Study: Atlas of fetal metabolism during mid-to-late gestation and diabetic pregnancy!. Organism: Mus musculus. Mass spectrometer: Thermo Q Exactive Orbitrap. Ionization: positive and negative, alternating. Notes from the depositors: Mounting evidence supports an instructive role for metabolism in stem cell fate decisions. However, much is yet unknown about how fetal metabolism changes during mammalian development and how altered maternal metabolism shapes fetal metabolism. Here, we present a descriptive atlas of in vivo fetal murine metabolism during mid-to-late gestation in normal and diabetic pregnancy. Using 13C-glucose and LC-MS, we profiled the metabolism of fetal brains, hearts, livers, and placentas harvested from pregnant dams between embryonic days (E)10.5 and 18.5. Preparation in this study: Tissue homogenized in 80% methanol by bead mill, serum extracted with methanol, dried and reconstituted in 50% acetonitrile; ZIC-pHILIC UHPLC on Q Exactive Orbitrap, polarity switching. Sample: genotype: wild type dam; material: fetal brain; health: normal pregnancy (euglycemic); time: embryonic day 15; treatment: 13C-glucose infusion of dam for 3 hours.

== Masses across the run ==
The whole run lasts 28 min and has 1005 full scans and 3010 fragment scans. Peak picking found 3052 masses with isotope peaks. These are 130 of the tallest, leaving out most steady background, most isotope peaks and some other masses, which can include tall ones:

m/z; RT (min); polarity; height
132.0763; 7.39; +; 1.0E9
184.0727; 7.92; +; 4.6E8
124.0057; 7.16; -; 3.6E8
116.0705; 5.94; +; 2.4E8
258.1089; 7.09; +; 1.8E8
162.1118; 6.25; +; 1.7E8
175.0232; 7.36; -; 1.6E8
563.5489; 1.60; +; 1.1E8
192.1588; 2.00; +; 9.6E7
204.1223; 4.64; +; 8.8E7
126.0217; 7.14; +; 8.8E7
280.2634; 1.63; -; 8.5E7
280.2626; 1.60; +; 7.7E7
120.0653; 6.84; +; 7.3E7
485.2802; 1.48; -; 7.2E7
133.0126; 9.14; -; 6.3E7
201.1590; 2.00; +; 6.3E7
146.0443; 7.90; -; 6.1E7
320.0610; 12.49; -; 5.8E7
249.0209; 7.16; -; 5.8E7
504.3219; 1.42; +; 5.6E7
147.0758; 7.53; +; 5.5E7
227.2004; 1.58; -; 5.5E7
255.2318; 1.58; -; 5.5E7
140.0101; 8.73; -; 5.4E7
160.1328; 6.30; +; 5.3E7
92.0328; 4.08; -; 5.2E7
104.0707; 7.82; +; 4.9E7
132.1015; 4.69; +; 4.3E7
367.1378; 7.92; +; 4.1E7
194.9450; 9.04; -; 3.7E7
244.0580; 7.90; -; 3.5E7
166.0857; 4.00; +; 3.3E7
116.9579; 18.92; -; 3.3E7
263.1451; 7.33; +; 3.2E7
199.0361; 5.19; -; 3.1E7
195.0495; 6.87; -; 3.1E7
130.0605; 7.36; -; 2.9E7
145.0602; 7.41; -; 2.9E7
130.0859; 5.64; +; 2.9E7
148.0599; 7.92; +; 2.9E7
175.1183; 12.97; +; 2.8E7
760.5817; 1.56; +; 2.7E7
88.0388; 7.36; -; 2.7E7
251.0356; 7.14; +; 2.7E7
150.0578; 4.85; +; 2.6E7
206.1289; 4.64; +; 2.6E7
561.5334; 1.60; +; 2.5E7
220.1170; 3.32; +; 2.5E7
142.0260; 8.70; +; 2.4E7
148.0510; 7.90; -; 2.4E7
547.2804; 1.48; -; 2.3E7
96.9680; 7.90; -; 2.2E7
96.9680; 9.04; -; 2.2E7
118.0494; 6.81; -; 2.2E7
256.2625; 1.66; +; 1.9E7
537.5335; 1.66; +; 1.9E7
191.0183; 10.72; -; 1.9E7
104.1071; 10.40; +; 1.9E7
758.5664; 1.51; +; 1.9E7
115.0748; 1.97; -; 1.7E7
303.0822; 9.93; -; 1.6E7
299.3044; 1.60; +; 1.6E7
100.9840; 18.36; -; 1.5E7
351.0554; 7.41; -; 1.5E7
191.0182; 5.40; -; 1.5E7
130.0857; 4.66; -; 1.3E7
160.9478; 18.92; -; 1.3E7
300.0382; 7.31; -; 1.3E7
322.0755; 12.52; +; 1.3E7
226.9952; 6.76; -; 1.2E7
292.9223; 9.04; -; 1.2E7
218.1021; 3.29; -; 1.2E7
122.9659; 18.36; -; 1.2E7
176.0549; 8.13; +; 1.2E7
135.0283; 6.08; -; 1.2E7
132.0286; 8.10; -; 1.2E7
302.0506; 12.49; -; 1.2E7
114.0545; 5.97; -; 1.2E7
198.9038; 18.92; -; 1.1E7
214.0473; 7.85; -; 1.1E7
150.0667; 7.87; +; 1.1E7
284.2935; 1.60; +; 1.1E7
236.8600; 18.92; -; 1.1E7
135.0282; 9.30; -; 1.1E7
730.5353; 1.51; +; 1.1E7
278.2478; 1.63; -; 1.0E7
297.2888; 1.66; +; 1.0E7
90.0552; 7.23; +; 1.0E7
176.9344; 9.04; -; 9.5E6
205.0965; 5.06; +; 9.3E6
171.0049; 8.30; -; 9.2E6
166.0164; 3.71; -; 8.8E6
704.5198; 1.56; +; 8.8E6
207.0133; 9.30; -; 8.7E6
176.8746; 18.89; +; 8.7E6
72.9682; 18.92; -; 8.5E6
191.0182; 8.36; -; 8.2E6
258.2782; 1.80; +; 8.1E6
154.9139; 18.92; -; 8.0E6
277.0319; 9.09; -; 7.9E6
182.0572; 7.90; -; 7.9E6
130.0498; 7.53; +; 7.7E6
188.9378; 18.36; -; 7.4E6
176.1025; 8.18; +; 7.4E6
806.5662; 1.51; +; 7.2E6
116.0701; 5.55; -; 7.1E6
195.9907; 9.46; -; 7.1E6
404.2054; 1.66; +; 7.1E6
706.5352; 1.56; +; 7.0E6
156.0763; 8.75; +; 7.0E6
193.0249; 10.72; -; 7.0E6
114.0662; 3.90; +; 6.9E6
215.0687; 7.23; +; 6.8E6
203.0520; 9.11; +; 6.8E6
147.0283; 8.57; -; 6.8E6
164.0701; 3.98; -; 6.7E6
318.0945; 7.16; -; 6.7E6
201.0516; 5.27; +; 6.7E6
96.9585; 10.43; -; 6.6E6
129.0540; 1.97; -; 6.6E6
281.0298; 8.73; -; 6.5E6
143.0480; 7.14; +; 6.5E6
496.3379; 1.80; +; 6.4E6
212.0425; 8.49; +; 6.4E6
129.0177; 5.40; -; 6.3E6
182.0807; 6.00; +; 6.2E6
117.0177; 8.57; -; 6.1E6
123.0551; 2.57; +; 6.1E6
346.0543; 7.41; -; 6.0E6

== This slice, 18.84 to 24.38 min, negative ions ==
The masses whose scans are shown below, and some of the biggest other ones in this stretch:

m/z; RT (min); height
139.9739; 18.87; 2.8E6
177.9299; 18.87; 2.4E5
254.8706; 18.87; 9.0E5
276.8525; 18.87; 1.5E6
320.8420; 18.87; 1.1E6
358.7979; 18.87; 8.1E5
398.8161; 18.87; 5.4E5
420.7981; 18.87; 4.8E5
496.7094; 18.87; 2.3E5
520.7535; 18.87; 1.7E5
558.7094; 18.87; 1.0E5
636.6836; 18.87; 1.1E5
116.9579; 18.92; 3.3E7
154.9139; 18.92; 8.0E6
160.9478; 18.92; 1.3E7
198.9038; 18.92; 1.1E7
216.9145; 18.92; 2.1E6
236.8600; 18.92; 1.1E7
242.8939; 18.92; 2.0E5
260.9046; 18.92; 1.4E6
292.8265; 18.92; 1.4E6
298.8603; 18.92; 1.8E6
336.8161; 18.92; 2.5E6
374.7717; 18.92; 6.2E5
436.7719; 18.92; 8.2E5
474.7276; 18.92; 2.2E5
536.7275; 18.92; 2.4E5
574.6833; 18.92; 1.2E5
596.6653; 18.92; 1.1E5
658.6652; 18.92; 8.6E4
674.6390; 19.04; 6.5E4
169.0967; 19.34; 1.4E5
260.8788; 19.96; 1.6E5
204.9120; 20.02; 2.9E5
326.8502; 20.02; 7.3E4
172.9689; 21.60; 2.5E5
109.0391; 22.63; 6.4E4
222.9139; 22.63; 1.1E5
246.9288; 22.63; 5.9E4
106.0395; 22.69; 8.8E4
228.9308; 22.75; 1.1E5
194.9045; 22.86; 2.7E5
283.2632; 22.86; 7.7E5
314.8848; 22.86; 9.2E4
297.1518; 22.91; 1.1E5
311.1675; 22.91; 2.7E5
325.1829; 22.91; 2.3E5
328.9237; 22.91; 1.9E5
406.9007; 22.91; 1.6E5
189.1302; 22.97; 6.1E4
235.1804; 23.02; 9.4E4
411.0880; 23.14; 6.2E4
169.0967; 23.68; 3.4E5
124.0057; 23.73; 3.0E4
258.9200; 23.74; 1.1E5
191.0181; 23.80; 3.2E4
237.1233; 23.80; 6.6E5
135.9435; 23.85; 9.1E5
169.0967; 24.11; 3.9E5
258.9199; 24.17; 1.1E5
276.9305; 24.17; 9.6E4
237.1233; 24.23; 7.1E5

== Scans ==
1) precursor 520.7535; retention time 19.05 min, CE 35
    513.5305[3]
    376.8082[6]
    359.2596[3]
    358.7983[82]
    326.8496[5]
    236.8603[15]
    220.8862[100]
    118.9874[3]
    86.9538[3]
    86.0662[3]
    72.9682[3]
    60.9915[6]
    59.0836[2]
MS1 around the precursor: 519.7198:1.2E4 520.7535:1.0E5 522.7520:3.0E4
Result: Reads as inorganic or metal-containing ion.

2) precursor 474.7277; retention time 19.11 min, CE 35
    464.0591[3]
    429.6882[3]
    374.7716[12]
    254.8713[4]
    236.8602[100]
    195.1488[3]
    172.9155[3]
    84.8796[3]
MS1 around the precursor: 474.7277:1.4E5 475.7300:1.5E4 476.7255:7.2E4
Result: Reads as inorganic or metal-containing ion. This scan alone may not settle the call.

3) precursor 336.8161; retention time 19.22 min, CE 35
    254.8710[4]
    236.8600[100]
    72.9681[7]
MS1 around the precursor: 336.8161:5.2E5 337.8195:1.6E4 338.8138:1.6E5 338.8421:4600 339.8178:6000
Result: Reads as inorganic or metal-containing ion.

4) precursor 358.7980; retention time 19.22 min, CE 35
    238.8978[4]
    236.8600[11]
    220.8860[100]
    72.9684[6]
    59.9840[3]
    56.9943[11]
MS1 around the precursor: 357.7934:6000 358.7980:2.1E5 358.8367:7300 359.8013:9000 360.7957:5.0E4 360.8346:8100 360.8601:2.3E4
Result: Reads as inorganic or metal-containing ion.

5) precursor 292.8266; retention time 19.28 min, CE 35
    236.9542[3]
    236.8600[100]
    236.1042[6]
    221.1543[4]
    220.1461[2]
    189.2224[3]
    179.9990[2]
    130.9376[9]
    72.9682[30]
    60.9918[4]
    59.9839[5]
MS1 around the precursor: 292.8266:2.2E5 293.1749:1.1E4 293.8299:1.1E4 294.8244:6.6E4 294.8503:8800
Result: Reads as inorganic or metal-containing ion.

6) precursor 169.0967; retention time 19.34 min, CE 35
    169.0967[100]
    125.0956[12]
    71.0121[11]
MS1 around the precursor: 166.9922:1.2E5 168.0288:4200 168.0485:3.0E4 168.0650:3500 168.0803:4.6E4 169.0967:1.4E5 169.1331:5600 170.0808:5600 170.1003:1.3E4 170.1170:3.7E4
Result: Ion formula C8H13N2O2-; adduct and structure open. This scan alone may not settle the call.

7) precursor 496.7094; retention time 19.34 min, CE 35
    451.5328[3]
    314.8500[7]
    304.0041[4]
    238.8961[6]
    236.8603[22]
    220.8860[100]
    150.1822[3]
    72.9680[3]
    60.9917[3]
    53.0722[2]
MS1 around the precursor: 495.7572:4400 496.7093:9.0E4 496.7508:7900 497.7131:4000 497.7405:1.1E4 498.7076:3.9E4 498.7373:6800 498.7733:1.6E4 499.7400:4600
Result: Reads as inorganic or metal-containing ion.

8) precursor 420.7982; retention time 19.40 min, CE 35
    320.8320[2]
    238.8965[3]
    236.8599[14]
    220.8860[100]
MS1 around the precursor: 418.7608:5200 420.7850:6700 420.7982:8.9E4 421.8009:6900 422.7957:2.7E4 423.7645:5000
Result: Reads as inorganic or metal-containing ion.

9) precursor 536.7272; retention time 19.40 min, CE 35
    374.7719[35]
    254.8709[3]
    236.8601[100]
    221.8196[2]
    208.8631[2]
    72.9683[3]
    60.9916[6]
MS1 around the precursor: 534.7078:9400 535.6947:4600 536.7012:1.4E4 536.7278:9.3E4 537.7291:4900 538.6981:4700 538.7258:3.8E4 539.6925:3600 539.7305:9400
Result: Reads as inorganic or metal-containing ion.

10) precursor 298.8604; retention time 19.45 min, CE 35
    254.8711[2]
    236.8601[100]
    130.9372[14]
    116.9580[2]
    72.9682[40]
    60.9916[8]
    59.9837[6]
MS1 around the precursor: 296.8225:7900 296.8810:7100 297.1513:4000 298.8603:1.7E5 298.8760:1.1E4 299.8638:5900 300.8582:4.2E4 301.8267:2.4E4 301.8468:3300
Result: Reads as inorganic or metal-containing ion.

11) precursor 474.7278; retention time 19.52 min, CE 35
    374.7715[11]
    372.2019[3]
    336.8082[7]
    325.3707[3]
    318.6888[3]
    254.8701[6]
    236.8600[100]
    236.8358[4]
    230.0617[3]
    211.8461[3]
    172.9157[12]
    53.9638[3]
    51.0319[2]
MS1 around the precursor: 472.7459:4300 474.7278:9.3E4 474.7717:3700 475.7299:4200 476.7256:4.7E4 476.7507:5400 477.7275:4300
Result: Reads as inorganic or metal-containing ion.

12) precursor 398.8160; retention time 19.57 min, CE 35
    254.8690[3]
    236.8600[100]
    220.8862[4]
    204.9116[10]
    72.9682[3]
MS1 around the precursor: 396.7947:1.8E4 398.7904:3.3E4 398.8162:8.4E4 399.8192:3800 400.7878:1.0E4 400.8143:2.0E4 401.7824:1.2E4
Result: Reads as inorganic or metal-containing ion.

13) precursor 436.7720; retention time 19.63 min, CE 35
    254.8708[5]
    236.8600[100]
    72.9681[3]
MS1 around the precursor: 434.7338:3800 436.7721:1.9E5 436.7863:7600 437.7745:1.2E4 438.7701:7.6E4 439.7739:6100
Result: Reads as inorganic or metal-containing ion. This scan alone may not settle the call.

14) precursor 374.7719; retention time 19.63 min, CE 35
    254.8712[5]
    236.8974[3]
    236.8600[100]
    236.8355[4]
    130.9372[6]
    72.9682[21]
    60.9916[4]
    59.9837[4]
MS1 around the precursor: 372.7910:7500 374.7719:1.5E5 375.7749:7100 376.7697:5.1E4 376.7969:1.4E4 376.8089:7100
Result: Reads as inorganic or metal-containing ion.

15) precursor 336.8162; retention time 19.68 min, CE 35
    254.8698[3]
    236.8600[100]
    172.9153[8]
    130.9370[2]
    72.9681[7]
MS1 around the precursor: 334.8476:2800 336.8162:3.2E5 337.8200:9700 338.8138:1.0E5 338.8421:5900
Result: Reads as inorganic or metal-containing ion.

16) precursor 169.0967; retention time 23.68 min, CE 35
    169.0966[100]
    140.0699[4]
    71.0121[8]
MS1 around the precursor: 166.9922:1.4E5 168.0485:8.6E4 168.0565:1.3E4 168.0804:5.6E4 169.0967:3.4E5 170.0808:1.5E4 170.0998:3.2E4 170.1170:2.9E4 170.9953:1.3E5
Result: Ion formula C8H13N2O2-; adduct and structure open. This scan alone may not settle the call.

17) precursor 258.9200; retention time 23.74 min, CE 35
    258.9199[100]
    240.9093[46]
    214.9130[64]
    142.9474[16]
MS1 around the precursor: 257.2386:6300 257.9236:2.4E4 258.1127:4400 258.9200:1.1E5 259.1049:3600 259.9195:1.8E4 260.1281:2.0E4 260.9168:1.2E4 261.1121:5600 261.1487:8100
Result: Reads as inorganic or metal-containing ion. This scan alone may not settle the call.

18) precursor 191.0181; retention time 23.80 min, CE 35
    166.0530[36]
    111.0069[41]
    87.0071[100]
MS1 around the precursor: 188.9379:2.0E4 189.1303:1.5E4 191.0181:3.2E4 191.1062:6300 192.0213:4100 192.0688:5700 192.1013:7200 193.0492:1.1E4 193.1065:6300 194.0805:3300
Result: Best ion formula, uncertain: C6H7O7-. This scan alone may not settle the call. Some main peaks are unassigned, so the spectrum may be mixed.

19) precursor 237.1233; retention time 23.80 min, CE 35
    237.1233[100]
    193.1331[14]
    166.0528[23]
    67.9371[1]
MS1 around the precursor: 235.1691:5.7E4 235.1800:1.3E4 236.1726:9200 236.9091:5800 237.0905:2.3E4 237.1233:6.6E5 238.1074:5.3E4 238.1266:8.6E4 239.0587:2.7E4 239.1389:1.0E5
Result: Best ion formula, uncertain: C12H17N2O3-. This scan alone may not settle the call.

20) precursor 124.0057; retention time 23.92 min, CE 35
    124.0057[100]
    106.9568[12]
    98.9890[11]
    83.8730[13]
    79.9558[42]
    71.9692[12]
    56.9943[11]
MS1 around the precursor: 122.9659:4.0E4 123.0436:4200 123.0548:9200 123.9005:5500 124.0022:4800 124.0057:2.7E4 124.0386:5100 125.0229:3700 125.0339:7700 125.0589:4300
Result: Reads as inorganic or metal-containing ion.

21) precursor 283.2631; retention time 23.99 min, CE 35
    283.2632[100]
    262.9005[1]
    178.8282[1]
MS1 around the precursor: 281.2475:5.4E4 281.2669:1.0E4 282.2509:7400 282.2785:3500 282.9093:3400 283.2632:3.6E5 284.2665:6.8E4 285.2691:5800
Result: Best ion formula, uncertain: C18H35O2-. This scan alone may not settle the call.

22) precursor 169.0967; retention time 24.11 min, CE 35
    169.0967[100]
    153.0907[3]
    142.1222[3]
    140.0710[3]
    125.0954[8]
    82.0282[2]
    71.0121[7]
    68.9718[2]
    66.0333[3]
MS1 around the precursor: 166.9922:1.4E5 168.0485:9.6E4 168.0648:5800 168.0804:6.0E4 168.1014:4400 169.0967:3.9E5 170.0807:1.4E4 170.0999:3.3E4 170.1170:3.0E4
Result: Ion formula C8H13N2O2-; adduct and structure open. This scan alone may not settle the call.

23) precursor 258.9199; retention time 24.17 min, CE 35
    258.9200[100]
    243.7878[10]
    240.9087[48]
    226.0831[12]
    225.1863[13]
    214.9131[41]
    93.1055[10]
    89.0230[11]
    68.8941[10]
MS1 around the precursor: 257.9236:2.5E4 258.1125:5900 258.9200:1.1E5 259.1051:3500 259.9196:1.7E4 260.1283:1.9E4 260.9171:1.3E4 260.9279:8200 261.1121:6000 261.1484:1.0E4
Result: Reads as inorganic or metal-containing ion. This scan alone may not settle the call.

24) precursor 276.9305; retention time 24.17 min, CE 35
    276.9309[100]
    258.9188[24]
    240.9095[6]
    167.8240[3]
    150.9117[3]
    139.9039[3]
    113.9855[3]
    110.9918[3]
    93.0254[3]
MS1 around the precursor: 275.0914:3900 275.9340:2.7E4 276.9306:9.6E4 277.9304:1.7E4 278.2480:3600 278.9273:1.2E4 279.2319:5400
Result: Reads as inorganic or metal-containing ion.

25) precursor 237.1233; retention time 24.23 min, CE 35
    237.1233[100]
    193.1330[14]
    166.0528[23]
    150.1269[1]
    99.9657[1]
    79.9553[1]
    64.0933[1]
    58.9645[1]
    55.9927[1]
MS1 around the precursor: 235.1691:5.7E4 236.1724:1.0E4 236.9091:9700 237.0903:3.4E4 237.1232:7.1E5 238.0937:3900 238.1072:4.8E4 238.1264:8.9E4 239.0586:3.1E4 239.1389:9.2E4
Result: Best ion formula, uncertain: C12H17N2O3-. This scan alone may not settle the call.

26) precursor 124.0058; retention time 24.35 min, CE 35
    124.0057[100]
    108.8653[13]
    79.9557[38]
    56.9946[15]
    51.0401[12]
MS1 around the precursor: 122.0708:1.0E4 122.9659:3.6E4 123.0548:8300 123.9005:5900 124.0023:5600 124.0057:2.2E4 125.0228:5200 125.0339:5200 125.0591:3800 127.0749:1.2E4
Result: Reads as inorganic or metal-containing ion. This scan alone may not settle the call.

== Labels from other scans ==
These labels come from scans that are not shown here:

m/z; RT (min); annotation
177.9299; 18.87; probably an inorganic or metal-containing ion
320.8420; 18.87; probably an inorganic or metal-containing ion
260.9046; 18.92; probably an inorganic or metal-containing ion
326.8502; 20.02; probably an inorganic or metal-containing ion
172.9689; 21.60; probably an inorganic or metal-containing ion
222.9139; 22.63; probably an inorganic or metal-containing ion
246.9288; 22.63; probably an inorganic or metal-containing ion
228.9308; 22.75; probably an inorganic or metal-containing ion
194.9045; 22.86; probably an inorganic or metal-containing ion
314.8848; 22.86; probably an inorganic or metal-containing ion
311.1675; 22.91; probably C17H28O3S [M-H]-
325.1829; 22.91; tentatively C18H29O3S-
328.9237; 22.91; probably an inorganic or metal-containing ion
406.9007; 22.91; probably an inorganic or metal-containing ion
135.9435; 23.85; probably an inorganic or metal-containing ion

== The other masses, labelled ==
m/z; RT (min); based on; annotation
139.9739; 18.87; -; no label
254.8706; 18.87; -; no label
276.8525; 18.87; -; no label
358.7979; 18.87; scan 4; probably an inorganic or metal-containing ion
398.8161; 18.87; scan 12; probably an inorganic or metal-containing ion
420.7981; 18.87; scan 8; probably an inorganic or metal-containing ion
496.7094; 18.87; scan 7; probably an inorganic or metal-containing ion
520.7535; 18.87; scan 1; probably an inorganic or metal-containing ion
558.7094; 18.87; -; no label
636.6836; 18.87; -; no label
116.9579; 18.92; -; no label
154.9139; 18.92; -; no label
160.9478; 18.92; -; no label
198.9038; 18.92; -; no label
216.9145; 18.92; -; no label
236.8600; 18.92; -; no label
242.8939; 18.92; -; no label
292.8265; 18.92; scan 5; probably an inorganic or metal-containing ion
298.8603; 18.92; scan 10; probably an inorganic or metal-containing ion
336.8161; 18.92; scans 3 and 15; probably an inorganic or metal-containing ion
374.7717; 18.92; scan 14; probably an inorganic or metal-containing ion
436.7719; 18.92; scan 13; probably an inorganic or metal-containing ion
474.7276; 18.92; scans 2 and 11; probably an inorganic or metal-containing ion
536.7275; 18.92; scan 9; probably an inorganic or metal-containing ion
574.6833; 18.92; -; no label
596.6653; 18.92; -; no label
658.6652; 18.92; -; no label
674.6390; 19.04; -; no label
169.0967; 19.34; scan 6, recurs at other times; probably C8H13N2O2- (perhaps background, or a peak's tail)
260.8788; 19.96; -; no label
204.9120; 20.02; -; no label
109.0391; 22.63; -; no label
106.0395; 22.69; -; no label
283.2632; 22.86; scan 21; tentatively C18H35O2-
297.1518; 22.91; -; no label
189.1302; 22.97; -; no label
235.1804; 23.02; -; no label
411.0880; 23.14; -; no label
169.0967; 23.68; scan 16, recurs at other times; probably C8H13N2O2- (perhaps background, or a peak's tail)
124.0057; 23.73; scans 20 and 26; probably an inorganic or metal-containing ion
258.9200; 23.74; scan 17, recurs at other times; probably an inorganic or metal-containing ion (perhaps background, or a peak's tail)
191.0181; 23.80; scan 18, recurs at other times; tentatively C6H7O7- (the spectrum may be mixed) (perhaps background, or a peak's tail)
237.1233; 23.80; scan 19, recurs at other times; tentatively C12H17N2O3- (perhaps background, or a peak's tail)
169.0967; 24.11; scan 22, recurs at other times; probably C8H13N2O2- (perhaps background, or a peak's tail)
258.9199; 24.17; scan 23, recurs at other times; probably an inorganic or metal-containing ion (perhaps background, or a peak's tail)
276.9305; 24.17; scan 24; probably an inorganic or metal-containing ion
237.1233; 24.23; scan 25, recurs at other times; tentatively C12H17N2O3- (perhaps background, or a peak's tail)